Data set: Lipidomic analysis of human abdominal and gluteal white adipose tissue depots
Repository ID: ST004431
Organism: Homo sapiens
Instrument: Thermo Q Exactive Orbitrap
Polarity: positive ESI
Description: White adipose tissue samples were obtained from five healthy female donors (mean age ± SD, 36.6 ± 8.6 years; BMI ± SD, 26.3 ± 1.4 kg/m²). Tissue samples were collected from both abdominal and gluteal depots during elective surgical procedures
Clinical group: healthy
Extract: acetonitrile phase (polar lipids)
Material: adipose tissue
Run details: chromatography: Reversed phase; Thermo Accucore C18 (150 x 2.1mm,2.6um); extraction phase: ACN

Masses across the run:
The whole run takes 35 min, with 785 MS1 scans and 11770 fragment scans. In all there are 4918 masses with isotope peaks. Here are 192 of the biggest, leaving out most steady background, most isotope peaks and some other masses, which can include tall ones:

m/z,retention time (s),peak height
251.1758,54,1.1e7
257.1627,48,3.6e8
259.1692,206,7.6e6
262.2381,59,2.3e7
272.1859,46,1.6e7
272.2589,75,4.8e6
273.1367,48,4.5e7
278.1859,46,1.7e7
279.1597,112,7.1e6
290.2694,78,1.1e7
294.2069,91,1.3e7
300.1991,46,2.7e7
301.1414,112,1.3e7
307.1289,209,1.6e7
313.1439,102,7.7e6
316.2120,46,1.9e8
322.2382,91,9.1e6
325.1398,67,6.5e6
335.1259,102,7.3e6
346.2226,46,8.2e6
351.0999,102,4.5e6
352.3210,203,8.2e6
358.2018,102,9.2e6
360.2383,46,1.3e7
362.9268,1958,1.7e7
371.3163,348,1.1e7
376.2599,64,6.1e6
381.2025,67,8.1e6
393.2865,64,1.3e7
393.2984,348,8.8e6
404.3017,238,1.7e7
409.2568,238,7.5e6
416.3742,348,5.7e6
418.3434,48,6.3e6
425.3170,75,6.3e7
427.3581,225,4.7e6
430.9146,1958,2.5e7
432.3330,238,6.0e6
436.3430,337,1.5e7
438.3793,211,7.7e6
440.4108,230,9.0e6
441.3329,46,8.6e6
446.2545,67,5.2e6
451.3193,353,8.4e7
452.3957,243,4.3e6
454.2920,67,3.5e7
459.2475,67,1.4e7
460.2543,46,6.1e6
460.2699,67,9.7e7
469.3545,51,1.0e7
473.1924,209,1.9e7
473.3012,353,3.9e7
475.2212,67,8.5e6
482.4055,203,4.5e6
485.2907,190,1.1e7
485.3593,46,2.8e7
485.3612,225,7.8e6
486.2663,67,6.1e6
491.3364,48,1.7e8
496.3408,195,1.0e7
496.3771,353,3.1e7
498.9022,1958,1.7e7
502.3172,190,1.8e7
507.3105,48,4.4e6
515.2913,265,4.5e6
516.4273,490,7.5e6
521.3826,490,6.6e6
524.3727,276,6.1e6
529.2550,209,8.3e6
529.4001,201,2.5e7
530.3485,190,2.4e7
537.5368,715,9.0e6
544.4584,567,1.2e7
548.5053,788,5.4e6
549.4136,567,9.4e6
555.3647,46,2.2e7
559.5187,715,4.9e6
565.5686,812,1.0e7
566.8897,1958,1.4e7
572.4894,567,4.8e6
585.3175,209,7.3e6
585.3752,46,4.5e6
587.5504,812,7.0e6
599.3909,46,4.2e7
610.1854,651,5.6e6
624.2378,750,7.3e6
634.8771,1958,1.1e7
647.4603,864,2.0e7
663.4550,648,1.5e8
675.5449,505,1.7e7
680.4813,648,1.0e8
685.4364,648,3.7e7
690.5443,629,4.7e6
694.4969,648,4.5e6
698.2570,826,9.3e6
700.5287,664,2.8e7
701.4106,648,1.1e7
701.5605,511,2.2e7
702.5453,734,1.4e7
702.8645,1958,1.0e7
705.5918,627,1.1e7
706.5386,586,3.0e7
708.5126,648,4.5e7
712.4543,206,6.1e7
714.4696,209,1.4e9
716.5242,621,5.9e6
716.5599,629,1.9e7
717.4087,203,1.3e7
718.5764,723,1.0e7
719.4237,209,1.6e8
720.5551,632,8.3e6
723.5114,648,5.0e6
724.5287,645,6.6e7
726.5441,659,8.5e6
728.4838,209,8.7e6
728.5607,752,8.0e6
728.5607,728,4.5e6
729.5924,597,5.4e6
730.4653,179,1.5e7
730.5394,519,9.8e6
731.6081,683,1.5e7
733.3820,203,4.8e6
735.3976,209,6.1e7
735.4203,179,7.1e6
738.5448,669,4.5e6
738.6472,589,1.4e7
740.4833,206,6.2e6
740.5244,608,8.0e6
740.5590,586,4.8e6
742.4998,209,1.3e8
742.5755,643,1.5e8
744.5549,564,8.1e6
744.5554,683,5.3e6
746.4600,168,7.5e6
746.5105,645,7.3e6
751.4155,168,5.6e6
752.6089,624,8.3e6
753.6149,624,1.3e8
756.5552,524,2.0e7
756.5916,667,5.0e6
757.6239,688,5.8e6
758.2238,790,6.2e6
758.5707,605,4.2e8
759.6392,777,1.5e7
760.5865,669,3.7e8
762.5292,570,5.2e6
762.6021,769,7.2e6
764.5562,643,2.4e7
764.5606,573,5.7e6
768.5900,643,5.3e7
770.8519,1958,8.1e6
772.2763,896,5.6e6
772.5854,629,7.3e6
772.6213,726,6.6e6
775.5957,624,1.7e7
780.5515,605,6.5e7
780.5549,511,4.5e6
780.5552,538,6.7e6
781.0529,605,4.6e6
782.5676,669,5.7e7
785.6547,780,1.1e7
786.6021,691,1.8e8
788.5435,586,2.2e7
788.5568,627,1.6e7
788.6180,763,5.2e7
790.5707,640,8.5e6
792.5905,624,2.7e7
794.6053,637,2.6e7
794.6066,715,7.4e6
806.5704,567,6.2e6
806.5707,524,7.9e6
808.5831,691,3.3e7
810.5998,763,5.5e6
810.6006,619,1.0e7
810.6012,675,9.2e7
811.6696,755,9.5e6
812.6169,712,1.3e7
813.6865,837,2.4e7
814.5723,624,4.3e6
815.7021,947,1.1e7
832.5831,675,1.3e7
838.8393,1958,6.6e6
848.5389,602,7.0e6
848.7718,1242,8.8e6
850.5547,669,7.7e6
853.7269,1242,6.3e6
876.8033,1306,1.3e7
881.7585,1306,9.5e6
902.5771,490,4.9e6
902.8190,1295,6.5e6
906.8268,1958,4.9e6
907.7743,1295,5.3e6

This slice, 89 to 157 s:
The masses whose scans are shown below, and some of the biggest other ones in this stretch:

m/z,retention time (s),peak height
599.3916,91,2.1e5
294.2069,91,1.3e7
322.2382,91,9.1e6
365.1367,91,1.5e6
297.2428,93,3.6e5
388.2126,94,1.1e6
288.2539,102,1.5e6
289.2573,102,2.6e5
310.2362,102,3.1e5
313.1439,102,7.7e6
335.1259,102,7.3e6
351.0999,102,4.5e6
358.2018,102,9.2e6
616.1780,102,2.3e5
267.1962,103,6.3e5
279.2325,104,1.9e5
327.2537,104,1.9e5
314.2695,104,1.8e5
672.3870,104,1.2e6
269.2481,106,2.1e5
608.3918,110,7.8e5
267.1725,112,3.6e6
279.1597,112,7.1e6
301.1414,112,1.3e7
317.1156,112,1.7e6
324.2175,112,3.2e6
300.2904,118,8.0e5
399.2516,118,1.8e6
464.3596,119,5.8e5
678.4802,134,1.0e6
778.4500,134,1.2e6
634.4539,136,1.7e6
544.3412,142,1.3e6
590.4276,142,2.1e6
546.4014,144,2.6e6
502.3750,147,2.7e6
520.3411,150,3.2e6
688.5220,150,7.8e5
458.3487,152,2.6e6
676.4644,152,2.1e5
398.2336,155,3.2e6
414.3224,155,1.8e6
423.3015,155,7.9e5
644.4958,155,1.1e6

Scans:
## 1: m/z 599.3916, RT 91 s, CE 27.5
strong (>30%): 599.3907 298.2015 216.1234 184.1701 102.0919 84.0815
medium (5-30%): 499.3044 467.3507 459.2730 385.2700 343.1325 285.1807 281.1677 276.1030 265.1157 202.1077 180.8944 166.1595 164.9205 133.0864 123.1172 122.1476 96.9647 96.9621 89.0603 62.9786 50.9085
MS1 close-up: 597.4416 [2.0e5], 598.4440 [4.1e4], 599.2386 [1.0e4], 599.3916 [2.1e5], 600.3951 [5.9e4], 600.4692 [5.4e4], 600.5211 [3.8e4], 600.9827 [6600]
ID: Ion formula probably C31H55N2O9+. Estimated probability 0.67.

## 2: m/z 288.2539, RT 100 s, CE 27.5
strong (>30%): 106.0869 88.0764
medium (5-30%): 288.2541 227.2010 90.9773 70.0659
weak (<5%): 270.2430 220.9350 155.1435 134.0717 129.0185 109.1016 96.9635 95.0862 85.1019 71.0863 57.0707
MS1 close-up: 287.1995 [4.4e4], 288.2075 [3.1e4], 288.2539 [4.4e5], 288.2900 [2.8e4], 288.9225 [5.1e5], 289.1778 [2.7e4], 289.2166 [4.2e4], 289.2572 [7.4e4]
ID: Lauryl diethanolamide, C16H33NO3, [M+H]+, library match (level 2). SMILES CCCCCCCCCCCC(=O)N(CCO)CCO Branching and double-bond position are not determined by this spectrum. (Lipids and lipid-like molecules > Fatty Acyls)

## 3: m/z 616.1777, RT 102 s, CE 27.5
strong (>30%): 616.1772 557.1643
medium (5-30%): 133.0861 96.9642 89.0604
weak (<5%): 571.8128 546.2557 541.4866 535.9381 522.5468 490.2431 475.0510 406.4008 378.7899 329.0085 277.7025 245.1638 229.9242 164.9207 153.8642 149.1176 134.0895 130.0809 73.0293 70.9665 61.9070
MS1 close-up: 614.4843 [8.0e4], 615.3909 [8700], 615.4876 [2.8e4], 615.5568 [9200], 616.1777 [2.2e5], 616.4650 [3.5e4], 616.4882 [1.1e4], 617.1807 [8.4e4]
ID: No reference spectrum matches. No formula scored well. Small ions: 149.1176 C7H17O3+, 133.0861 C6H13O3+, 89.0604 C4H9O2+. Often a marker: 133.0861 (polyethylene glycol unit), 89.0604 (polyethylene glycol unit); isomers are possible.

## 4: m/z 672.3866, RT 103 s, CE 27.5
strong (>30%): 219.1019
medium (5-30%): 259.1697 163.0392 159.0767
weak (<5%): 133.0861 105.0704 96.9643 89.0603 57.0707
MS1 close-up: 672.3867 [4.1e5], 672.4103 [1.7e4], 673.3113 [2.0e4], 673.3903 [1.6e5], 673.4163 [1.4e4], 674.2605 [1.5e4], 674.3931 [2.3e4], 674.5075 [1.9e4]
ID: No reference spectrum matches. Ranked ion formulas (unconfirmed): C36H54N3O9+ 0.43. Small ions: 159.0767 C6H11N2O3+.

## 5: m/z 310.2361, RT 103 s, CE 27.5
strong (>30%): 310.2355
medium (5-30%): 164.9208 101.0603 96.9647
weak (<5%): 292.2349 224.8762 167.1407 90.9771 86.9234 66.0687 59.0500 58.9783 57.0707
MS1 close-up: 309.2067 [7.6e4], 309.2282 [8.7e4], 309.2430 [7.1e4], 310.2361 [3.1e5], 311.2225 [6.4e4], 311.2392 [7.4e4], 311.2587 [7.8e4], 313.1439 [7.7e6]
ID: Elutes with scan 2, and together they fit one molecule, C16H33NO3, as [M+H]+ there and [M+Na]+ here. So this ion is probably C16H33NNaO3+.

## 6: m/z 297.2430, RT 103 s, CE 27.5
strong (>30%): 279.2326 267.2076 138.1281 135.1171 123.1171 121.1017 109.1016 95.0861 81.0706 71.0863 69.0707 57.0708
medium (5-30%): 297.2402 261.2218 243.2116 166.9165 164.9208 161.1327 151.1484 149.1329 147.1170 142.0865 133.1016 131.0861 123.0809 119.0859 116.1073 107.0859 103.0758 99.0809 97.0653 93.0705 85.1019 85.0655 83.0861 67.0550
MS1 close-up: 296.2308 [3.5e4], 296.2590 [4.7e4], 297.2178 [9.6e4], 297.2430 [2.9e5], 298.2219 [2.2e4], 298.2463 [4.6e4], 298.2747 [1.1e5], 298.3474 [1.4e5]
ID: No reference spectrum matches. No formula scored well. Neutral losses: H2O to 279.2326, 2 H2O to 261.2218, 3 H2O to 243.2116. Small ions: 135.1171 C10H15+, 123.1171 C9H15+, 121.1017 C9H13+, 109.1016 C8H13+, 95.0861 C7H11+.

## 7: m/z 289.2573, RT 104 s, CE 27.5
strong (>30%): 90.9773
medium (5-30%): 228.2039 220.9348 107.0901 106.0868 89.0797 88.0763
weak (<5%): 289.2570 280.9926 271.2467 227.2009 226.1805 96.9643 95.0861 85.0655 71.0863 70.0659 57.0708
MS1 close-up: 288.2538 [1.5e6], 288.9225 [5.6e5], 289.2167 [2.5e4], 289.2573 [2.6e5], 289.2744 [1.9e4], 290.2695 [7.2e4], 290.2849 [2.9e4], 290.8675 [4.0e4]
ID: Composition C16H34NO3+; not identified further. What was isolated is the M+1 isotope of that ion. The spectrum may be mixed.

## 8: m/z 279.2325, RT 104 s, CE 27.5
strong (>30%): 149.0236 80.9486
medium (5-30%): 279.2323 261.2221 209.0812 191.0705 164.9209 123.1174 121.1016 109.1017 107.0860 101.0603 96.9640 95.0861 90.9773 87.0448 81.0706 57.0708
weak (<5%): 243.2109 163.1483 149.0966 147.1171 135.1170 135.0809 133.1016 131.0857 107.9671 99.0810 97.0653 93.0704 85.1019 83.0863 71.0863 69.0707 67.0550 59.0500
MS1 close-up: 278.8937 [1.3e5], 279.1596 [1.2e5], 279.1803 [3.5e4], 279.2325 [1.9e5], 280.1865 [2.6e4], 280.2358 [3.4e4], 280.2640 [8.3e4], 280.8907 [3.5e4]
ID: Ion formula probably C18H31O2+. A better scan would help confirm this. Much of the strong signal is not assigned to this ion. The spectrum may be mixed.

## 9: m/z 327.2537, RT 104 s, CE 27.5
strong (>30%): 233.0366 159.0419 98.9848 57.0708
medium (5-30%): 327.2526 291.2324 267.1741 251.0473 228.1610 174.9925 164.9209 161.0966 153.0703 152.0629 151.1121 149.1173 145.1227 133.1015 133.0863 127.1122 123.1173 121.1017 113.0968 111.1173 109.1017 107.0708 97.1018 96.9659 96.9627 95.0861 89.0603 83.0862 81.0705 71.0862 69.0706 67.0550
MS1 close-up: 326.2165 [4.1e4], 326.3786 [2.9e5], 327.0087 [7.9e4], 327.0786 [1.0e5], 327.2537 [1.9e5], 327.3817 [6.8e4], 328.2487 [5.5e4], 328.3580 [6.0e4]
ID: Ion formula probably C19H35O4+. May be an in-source fragment. Estimated probability 0.72. The spectrum may be mixed.

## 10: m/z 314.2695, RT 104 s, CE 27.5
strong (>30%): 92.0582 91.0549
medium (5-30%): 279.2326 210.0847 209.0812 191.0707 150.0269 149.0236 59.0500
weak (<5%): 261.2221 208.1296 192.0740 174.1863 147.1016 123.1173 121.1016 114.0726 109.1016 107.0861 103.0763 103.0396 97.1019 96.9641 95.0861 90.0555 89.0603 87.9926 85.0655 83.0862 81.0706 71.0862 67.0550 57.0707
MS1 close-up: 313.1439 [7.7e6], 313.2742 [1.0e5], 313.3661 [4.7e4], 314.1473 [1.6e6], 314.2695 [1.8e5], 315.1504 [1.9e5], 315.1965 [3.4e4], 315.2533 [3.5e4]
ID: Composition C18H36NO3+; not identified further. A better scan would help confirm this. Estimated probability 0.98. The spectrum may be mixed.

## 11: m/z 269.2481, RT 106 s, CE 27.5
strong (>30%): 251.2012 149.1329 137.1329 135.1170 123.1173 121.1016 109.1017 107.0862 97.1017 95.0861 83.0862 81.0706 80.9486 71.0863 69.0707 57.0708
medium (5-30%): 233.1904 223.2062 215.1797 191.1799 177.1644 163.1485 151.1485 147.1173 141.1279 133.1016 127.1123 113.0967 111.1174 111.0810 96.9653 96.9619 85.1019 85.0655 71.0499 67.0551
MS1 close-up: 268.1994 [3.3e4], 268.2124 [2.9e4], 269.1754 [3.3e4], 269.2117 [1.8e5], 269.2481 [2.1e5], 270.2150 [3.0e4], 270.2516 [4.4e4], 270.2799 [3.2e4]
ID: C17H33O2+; most likely C17H32O2 as [M+H]+. No structure assigned. Estimated probability 0.84. The spectrum may be mixed.

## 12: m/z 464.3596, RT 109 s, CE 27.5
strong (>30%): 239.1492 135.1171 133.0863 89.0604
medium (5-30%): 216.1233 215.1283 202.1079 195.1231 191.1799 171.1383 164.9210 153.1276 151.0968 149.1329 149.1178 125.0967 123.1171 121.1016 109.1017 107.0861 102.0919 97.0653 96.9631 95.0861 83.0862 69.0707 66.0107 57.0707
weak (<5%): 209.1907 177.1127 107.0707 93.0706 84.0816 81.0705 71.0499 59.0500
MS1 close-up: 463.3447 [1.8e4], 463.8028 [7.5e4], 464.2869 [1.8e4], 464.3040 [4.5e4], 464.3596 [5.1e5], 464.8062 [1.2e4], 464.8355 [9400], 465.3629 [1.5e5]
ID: Ion formula probably C24H50NO7+. The call may need more than this one scan. Estimated probability 0.81.
Candidates for C24H46O7 [M+NH4]+, with the chance of each:
  0.48 Tetraethylene glycol di(2-ethylhexanoate), CCCCC(CC)C(=O)OCCOCCOCCOCCOC(=O)C(CC)CCCC
  0.03 2-[2-[2-(2-octanoyloxyethoxy)ethoxy]ethoxy]ethyl octanoate, CCCCCCCC(=O)OCCOCCOCCOCCOC(=O)CCCCCCC
  0.49 other

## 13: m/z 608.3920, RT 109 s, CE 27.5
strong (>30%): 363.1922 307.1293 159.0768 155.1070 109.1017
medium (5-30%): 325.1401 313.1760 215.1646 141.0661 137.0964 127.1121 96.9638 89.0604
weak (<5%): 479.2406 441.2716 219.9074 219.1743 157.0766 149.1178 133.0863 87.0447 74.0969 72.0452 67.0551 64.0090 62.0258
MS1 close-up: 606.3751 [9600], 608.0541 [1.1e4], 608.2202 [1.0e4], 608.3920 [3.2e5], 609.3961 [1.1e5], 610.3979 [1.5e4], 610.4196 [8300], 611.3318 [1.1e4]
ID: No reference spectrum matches. Ranked ion formulas (unconfirmed): C32H54N3O8+ 0.86. Small ions: 159.0768 C6H11N2O3+, 155.1070 C9H15O2+, 141.0661 C6H9N2O2+, 137.0964 C9H13O+, 109.1017 C8H13+.

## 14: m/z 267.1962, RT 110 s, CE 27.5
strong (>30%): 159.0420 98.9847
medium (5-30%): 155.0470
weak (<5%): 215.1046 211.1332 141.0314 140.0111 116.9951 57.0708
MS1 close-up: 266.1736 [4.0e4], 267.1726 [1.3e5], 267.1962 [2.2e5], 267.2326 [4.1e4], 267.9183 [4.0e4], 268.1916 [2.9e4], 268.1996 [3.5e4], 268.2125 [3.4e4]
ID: Ion formula probably C16H27O3+. A better scan would help confirm this. Much of the strong signal is not assigned to this ion.

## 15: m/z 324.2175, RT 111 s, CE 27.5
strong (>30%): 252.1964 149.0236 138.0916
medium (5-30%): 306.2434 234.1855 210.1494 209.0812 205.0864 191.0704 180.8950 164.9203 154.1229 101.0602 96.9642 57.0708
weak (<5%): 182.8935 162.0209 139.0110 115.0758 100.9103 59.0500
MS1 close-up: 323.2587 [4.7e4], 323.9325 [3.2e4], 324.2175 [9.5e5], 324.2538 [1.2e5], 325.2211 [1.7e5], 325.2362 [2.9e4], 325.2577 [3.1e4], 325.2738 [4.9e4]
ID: Ion formula probably C18H30NO4+. Estimated probability 0.79. Class: Benzene and substituted derivatives.

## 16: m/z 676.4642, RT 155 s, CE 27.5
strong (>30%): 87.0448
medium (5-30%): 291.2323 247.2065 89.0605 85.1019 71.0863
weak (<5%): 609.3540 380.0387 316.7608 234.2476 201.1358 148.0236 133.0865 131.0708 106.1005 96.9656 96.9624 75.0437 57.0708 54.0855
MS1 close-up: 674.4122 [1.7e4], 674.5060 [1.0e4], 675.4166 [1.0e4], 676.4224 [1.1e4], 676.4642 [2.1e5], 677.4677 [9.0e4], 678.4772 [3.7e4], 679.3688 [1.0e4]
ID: Tentatively CCCCCCCCCc1ccc(OCCOCCOCCOCCOCCOCCOCCOCCOCCOC(C)=O)cc1 (C35H62O11, [M+NH4]+). Estimated probability 0.59.
Candidates for C35H62O11 [M+NH4]+, with the chance of each:
  0.59 CCCCCCCCCc1ccc(OCCOCCOCCOCCOCCOCCOCCOCCOCCOC(C)=O)cc1
  0.41 other

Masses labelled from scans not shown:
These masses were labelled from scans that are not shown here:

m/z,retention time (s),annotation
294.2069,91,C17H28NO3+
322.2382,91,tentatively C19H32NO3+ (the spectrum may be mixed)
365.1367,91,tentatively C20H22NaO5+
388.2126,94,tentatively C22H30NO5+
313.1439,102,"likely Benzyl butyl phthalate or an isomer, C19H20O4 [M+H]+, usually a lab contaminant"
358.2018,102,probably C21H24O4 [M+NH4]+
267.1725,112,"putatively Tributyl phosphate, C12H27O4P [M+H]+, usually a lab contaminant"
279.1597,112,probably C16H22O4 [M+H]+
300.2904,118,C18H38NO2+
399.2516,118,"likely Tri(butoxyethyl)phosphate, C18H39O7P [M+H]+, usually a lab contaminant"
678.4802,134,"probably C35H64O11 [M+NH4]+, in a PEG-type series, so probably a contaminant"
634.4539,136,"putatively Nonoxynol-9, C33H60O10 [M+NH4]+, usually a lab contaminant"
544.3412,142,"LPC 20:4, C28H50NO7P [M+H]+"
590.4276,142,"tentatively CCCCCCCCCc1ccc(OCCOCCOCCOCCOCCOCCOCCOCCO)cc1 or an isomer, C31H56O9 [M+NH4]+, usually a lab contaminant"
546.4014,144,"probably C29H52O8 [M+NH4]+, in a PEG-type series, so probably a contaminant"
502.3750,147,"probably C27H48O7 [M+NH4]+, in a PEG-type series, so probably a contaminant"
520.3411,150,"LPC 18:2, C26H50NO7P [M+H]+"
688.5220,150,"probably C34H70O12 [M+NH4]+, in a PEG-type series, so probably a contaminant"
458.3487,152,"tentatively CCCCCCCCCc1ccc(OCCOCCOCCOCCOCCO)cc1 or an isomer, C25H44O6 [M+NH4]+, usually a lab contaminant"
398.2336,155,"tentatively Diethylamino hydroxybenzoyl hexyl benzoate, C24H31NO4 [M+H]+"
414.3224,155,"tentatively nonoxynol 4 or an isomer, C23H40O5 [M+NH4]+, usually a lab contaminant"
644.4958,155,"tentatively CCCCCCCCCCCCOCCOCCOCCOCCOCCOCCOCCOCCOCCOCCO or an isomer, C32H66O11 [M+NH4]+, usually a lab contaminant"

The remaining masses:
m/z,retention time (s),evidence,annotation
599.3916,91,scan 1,tentatively C31H55N2O9+
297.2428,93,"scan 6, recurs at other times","not assigned (perhaps background, or a peak's tail)"
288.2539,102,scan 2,"putatively Lauryl diethanolamide or an isomer, C16H33NO3 [M+H]+, usually a lab contaminant"
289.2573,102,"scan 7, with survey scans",probably an isotope peak of 288.2539
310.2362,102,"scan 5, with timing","probably [M+Na]+ of the molecule that gives 288.2539 (putatively Lauryl diethanolamide or an isomer), usually a lab contaminant"
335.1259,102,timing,"probably [M+Na]+ of the molecule that gives 313.1439 (likely Benzyl butyl phthalate or an isomer), usually a lab contaminant"
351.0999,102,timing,"probably [M+K]+ of the molecule that gives 313.1439 (likely Benzyl butyl phthalate or an isomer), usually a lab contaminant"
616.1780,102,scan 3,not assigned
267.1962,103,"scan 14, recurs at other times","tentatively C16H27O3+ (the spectrum may be mixed) (perhaps background, or a peak's tail)"
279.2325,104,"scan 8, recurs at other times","tentatively C18H31O2+ (the spectrum may be mixed) (perhaps background, or a peak's tail)"
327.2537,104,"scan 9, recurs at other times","tentatively C19H35O4+ (the spectrum may be mixed) (perhaps background, or a peak's tail)"
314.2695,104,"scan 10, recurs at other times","probably C18H36NO3+ (the spectrum may be mixed) (perhaps background, or a peak's tail)"
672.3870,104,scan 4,not assigned
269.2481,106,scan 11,probably C17H32O2 [M+H]+ (the spectrum may be mixed)
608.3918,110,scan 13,not assigned
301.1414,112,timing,probably [M+Na]+ of the molecule that gives 279.1597 (C16H22O4)
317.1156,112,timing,probably [M+K]+ of the molecule that gives 279.1597 (C16H22O4)
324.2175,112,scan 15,tentatively C18H30NO4+
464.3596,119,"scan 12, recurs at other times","tentatively C24H50NO7+ (perhaps background, or a peak's tail)"
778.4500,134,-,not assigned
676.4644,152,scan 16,"tentatively CCCCCCCCCc1ccc(OCCOCCOCCOCCOCCOCCOCCOCCOCCOC(C)=O)cc1, C35H62O11 [M+NH4]+, usually a lab contaminant"
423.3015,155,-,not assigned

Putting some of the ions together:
- At 102 s, 2 masses probably come from one molecule, putatively Lauryl diethanolamide or an isomer (C16H33NO3), usually a lab contaminant: 288.2539 [M+H]+ and 310.2362 [M+Na]+.
- At 102 s, 3 masses probably come from one molecule, likely Benzyl butyl phthalate or an isomer (C19H20O4), usually a lab contaminant: 313.1439 [M+H]+, 335.1259 [M+Na]+ and 351.0999 [M+K]+.
- At 112 s, 3 masses probably come from one molecule, C16H22O4: 279.1597 [M+H]+, 301.1414 [M+Na]+ and 317.1156 [M+K]+.